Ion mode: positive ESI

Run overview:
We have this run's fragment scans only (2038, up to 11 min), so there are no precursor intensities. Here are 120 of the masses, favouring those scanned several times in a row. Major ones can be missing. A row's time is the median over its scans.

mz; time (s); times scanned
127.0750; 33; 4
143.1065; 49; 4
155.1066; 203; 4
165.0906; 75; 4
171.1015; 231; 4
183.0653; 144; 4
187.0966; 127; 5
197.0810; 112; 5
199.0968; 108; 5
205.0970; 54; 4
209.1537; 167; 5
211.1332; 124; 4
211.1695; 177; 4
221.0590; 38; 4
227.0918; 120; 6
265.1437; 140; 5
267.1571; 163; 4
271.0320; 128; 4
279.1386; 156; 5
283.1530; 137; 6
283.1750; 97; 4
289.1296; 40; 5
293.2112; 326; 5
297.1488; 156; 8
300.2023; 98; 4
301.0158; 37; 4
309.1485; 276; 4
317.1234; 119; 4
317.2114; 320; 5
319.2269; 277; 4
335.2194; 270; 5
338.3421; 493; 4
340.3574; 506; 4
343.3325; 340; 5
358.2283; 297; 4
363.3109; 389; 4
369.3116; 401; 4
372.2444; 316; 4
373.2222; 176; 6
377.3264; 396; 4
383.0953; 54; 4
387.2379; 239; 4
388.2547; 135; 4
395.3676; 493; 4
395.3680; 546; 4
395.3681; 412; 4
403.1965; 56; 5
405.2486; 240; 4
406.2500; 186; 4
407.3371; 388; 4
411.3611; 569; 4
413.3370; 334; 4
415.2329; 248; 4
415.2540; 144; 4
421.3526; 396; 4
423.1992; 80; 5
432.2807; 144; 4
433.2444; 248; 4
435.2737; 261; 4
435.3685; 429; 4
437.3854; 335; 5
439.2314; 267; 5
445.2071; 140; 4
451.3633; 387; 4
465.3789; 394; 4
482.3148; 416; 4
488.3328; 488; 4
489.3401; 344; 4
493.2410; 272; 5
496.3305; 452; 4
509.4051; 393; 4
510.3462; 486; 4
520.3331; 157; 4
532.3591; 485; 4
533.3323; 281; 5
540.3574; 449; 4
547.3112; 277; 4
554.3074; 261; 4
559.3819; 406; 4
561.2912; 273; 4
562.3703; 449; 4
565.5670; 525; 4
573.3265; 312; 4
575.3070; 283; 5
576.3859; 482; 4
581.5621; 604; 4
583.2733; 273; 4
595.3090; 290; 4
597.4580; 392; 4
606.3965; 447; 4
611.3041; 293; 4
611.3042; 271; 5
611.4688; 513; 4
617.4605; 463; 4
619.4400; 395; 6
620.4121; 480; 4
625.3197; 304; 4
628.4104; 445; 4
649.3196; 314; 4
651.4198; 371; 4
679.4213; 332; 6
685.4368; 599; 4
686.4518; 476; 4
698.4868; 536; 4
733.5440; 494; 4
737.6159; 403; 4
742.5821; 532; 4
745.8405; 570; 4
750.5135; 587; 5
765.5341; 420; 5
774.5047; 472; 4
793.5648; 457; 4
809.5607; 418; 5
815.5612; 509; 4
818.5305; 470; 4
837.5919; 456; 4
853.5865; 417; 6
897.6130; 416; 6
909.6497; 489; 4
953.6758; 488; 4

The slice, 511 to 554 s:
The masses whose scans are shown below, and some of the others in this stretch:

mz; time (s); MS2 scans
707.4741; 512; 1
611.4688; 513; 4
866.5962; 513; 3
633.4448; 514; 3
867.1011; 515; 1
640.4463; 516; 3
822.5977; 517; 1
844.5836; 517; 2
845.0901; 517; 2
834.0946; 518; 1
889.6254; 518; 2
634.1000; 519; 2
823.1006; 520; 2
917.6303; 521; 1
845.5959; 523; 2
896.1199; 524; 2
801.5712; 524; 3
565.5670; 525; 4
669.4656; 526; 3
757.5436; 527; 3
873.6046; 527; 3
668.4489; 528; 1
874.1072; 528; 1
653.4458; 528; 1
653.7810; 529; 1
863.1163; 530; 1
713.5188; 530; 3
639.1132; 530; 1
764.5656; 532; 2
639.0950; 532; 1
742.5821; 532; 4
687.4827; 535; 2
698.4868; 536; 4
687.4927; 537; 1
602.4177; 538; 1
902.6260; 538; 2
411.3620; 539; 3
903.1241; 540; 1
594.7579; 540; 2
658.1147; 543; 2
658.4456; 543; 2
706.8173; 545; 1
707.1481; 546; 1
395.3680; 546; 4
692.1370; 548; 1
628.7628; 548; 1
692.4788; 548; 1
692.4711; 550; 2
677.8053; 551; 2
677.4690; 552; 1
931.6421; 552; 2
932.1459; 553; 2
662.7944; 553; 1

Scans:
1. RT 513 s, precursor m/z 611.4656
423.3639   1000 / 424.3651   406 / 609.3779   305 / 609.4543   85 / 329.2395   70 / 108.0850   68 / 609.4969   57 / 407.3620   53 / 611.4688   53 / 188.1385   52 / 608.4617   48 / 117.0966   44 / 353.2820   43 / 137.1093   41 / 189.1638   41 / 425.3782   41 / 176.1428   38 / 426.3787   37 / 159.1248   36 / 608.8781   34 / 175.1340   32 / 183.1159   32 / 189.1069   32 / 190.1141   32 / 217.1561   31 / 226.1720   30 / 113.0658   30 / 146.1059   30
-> C39H63O5+; most likely C39H62O5 as [M+H]+. No structure assigned. This scan alone may not settle the call. (p = 0.81)

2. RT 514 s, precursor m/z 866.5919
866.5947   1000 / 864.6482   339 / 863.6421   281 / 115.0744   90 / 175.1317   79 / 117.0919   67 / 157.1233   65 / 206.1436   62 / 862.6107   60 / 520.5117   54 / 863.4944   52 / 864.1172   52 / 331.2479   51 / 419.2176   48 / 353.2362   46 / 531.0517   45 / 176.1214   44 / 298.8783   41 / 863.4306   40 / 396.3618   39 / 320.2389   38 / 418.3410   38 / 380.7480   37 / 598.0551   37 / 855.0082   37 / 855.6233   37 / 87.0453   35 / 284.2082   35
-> Ion formula probably C48H85NO10P+. This scan alone may not settle the call.

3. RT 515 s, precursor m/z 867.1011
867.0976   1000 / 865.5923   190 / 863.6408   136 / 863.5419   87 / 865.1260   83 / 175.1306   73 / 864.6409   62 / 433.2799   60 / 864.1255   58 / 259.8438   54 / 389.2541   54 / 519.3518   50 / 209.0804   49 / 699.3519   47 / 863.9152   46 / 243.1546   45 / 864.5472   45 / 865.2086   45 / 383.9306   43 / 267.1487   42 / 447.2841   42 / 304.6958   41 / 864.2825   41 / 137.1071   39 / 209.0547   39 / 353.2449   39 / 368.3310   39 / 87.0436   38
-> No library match. No confident formula. Fragments with one fitting formula: 137.1071 C8H13N2+, 87.0436 C4H7O2+.

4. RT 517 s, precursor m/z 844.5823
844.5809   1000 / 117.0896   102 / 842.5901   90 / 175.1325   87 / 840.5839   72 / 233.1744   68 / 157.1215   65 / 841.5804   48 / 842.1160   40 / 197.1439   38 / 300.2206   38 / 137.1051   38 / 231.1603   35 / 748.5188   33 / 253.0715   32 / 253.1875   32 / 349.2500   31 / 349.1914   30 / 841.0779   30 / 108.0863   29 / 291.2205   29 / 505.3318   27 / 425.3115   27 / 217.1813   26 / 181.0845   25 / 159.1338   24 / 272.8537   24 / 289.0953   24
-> Ion formula probably C47H84NNaO8P+. This ion alone may not settle the call.

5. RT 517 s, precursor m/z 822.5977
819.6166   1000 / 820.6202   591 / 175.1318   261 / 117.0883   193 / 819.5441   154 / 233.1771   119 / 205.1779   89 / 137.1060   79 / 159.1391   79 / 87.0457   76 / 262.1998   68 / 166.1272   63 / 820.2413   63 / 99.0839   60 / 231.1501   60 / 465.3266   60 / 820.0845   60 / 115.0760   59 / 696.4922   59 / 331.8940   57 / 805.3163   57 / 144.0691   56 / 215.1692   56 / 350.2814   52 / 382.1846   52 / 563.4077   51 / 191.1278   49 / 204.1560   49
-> Ion formula probably C47H85NO8P+. This scan alone may not settle the call. Some main peaks are unassigned, so the spectrum may be mixed.

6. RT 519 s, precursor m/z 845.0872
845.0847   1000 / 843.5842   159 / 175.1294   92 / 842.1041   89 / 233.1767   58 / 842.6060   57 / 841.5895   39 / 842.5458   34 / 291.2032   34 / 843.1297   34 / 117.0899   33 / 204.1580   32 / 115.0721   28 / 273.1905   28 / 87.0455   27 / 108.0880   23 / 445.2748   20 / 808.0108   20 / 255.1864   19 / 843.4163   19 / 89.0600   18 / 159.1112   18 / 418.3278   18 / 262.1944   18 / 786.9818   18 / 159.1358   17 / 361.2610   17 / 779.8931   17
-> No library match. No confident formula. Fragments with one fitting formula: 89.0600 C4H9O2+.

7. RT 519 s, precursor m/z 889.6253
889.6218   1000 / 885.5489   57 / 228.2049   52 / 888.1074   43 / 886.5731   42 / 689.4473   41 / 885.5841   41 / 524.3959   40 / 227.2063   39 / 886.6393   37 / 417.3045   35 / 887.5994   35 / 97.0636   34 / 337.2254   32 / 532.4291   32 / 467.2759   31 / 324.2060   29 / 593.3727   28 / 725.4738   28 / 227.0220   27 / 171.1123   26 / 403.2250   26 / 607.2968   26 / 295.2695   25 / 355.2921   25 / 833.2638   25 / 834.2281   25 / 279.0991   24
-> Ion formula probably C46H90NaO14+. This scan alone may not settle the call.

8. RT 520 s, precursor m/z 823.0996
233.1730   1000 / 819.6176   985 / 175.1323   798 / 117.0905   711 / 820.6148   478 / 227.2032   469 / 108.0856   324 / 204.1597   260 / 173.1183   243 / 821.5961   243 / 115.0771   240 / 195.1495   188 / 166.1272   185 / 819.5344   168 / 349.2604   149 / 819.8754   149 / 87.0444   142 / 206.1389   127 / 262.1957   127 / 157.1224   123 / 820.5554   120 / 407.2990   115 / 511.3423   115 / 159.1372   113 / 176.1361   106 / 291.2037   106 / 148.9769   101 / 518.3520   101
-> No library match. No confident formula. Fragments with one fitting formula: 157.1224 C9H17O2+, 87.0444 C4H7O2+.

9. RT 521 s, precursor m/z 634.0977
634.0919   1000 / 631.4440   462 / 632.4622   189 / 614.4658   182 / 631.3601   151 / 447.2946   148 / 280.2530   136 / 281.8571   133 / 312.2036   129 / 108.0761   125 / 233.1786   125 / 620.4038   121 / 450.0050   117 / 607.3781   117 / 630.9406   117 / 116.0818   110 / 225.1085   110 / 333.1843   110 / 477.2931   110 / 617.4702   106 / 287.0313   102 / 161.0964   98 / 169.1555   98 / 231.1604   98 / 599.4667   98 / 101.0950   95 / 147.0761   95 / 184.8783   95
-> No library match. No confident formula. Fragments with one fitting formula: 147.0761 C5H11N2O3+, 116.0818 C4H10N3O+.

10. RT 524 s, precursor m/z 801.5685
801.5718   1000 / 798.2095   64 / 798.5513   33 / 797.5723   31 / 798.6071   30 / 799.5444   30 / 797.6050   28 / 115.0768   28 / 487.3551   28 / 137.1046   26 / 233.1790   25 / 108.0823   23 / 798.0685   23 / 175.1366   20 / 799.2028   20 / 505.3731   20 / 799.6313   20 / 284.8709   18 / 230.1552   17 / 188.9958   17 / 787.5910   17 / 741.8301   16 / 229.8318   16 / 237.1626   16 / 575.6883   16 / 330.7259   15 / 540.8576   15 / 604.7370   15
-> Ion formula probably C42H82NaO12+. This scan alone may not settle the call.

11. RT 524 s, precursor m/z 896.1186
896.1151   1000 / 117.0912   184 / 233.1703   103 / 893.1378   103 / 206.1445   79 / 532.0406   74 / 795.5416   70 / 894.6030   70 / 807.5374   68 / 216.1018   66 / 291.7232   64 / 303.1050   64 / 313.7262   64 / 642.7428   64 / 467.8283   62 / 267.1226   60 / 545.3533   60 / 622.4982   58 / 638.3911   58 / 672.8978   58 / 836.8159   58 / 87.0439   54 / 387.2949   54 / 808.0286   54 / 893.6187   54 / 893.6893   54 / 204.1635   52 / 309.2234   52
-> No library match. No confident formula. Fragments with one fitting formula: 117.0912 C6H13O2+, 87.0439 C4H7O2+.

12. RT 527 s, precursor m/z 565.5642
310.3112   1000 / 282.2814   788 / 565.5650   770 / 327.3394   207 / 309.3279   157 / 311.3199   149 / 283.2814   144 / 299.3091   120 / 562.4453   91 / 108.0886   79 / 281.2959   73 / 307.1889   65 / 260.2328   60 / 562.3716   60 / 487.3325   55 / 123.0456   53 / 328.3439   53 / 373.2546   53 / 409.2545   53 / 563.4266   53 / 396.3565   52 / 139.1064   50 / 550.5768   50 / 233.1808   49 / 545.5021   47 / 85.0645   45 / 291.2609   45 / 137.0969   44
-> The ion is C36H73N2O2+. This scan alone may not settle the call.

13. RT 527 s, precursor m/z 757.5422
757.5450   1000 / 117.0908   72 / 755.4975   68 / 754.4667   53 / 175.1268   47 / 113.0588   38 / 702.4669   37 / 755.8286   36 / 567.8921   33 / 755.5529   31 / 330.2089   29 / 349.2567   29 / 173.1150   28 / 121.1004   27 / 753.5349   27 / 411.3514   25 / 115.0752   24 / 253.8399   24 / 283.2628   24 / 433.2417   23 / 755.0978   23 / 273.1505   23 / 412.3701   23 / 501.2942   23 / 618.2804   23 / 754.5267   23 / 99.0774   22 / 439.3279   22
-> Ion formula probably C40H78NaO11+. This ion alone may not settle the call.

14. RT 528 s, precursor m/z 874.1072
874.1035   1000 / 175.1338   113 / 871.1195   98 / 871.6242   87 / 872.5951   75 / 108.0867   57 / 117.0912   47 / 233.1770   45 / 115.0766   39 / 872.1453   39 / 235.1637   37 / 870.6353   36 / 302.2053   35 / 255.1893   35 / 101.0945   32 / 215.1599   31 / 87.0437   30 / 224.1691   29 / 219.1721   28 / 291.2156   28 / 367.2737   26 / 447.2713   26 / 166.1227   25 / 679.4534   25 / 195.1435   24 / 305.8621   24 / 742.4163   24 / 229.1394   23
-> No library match. No confident formula. Fragments with one fitting formula: 166.1227 C10H16NO+, 117.0912 C6H13O2+, 87.0437 C4H7O2+.

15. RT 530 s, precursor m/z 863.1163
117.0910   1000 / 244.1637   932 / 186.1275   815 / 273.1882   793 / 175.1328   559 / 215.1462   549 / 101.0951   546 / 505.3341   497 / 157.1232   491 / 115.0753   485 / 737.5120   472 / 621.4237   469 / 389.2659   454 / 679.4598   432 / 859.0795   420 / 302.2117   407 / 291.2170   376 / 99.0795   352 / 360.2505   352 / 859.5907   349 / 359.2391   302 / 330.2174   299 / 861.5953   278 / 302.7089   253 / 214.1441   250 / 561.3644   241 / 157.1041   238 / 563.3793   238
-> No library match. No confident formula. Fragments with one fitting formula: 117.0910 C6H13O2+, 115.0753 C6H11O2+.

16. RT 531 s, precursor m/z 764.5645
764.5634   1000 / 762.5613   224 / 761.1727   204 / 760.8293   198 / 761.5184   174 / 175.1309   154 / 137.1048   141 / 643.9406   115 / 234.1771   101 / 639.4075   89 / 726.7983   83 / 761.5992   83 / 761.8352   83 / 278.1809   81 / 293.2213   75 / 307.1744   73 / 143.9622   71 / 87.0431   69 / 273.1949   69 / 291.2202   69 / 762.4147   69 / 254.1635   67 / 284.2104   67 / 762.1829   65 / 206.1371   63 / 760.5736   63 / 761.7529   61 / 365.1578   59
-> The ion is C42H79NNaO9+. This ion alone may not settle the call.

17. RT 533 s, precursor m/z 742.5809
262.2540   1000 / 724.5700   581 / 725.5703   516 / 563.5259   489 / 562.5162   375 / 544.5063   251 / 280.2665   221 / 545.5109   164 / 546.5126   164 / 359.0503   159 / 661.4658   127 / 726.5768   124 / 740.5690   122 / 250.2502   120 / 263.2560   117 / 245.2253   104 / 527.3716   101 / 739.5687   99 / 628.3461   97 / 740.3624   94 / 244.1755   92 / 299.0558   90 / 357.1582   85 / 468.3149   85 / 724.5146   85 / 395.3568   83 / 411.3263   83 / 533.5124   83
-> C42H80NO9+; most likely C42H79NO9 as [M+H]+. No structure assigned. This scan alone may not settle the call. (p = 0.74)

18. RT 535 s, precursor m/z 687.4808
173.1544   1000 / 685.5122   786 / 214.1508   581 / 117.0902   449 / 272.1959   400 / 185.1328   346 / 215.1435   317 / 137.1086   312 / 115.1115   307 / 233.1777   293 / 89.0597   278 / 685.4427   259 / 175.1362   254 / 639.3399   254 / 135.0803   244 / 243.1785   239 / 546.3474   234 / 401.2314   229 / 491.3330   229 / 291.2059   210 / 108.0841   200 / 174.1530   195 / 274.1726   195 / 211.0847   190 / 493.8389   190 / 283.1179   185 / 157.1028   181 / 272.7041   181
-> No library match. No confident formula. Fragments with one fitting formula: 173.1544 C10H21O2+, 135.0803 C9H11O+, 115.1115 C7H15O+, 89.0597 C4H9O2+.

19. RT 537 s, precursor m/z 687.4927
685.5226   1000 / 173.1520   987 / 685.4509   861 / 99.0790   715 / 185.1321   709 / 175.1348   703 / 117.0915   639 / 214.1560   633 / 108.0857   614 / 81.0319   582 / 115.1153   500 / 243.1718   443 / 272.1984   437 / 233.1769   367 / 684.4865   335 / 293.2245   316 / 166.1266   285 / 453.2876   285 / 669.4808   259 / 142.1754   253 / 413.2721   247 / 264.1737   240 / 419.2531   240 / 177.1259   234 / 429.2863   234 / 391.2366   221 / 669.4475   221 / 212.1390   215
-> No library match. No confident formula. Precursor loses H2O to 669.4808. Fragments with one fitting formula: 117.0915 C6H13O2+.

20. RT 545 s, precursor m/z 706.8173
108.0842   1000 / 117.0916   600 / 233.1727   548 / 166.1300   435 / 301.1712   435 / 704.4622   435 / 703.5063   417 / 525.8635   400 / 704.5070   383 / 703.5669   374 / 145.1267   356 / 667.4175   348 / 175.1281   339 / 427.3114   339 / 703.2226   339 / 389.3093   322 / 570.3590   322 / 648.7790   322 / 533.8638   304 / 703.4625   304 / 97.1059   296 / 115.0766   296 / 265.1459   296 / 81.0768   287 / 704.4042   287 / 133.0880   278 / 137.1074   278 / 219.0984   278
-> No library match. No confident formula. Fragments with one fitting formula: 137.1074 C8H13N2+, 117.0916 C6H13O2+.

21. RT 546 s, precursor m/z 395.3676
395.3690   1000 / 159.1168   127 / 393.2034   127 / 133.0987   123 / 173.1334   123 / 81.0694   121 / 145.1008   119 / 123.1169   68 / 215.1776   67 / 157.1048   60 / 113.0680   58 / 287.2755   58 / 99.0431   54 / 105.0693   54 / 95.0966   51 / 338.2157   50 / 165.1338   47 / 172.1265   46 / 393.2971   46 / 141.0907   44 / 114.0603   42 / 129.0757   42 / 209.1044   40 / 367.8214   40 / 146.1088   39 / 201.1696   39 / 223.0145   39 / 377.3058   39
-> The ion is C29H47+. This scan alone may not settle the call.

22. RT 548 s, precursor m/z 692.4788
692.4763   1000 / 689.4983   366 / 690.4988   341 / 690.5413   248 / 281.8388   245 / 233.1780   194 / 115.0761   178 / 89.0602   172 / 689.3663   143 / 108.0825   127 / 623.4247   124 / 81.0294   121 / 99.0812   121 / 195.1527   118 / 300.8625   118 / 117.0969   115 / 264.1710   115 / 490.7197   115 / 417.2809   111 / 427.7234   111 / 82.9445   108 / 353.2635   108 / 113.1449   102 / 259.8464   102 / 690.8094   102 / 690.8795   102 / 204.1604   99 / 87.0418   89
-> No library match. No confident formula. Fragments with one fitting formula: 115.0761 C6H11O2+, 99.0812 C6H11O+, 89.0602 C4H9O2+.

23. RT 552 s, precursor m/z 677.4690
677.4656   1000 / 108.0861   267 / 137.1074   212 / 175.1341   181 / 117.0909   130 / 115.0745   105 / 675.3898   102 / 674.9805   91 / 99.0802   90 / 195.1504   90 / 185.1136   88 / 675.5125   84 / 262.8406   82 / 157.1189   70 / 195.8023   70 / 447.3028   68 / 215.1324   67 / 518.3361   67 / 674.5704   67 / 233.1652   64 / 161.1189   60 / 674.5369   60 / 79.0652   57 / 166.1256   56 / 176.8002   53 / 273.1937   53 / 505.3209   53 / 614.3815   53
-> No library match. No confident formula. Fragments with one fitting formula: 137.1074 C8H13N2+, 117.0909 C6H13O2+.

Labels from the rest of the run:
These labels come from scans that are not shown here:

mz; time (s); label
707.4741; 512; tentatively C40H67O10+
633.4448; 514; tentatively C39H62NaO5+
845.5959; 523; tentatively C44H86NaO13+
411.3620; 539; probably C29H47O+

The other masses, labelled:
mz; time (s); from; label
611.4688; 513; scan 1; probably C39H62O5 [M+H]+
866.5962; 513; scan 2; tentatively C48H85NO10P+
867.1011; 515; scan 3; unassigned
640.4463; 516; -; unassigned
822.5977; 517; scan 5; tentatively C47H85NO8P+ (the spectrum may be mixed)
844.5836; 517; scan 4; tentatively C47H84NNaO8P+
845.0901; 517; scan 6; unassigned
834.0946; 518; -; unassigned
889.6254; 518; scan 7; tentatively C46H90NaO14+
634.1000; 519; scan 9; unassigned
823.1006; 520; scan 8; unassigned
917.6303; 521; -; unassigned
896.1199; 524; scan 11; unassigned
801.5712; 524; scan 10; tentatively C42H82NaO12+
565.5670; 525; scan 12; probably C36H73N2O2+
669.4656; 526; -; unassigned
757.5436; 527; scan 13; tentatively C40H78NaO11+
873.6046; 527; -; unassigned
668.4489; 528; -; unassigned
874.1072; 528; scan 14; unassigned
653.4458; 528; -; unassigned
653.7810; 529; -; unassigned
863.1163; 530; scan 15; unassigned
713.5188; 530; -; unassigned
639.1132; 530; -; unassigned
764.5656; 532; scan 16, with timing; probably [M+Na]+ of the molecule that gives 742.5821 (C42H79NO9)
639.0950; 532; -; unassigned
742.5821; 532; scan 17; probably C42H79NO9 [M+H]+
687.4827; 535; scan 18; unassigned
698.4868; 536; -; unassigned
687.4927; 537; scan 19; unassigned
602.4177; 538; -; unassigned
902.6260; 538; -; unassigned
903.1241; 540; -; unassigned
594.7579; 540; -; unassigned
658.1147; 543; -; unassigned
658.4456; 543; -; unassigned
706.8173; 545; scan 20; unassigned
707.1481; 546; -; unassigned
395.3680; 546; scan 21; probably C29H47+
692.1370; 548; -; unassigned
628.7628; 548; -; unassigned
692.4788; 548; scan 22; unassigned
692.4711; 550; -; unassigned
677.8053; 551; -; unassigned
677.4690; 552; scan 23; unassigned
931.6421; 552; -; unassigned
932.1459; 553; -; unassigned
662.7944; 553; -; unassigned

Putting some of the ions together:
- At 532 s, 2 masses probably come from one molecule, C42H79NO9: 742.5821 [M+H]+ and 764.5656 [M+Na]+.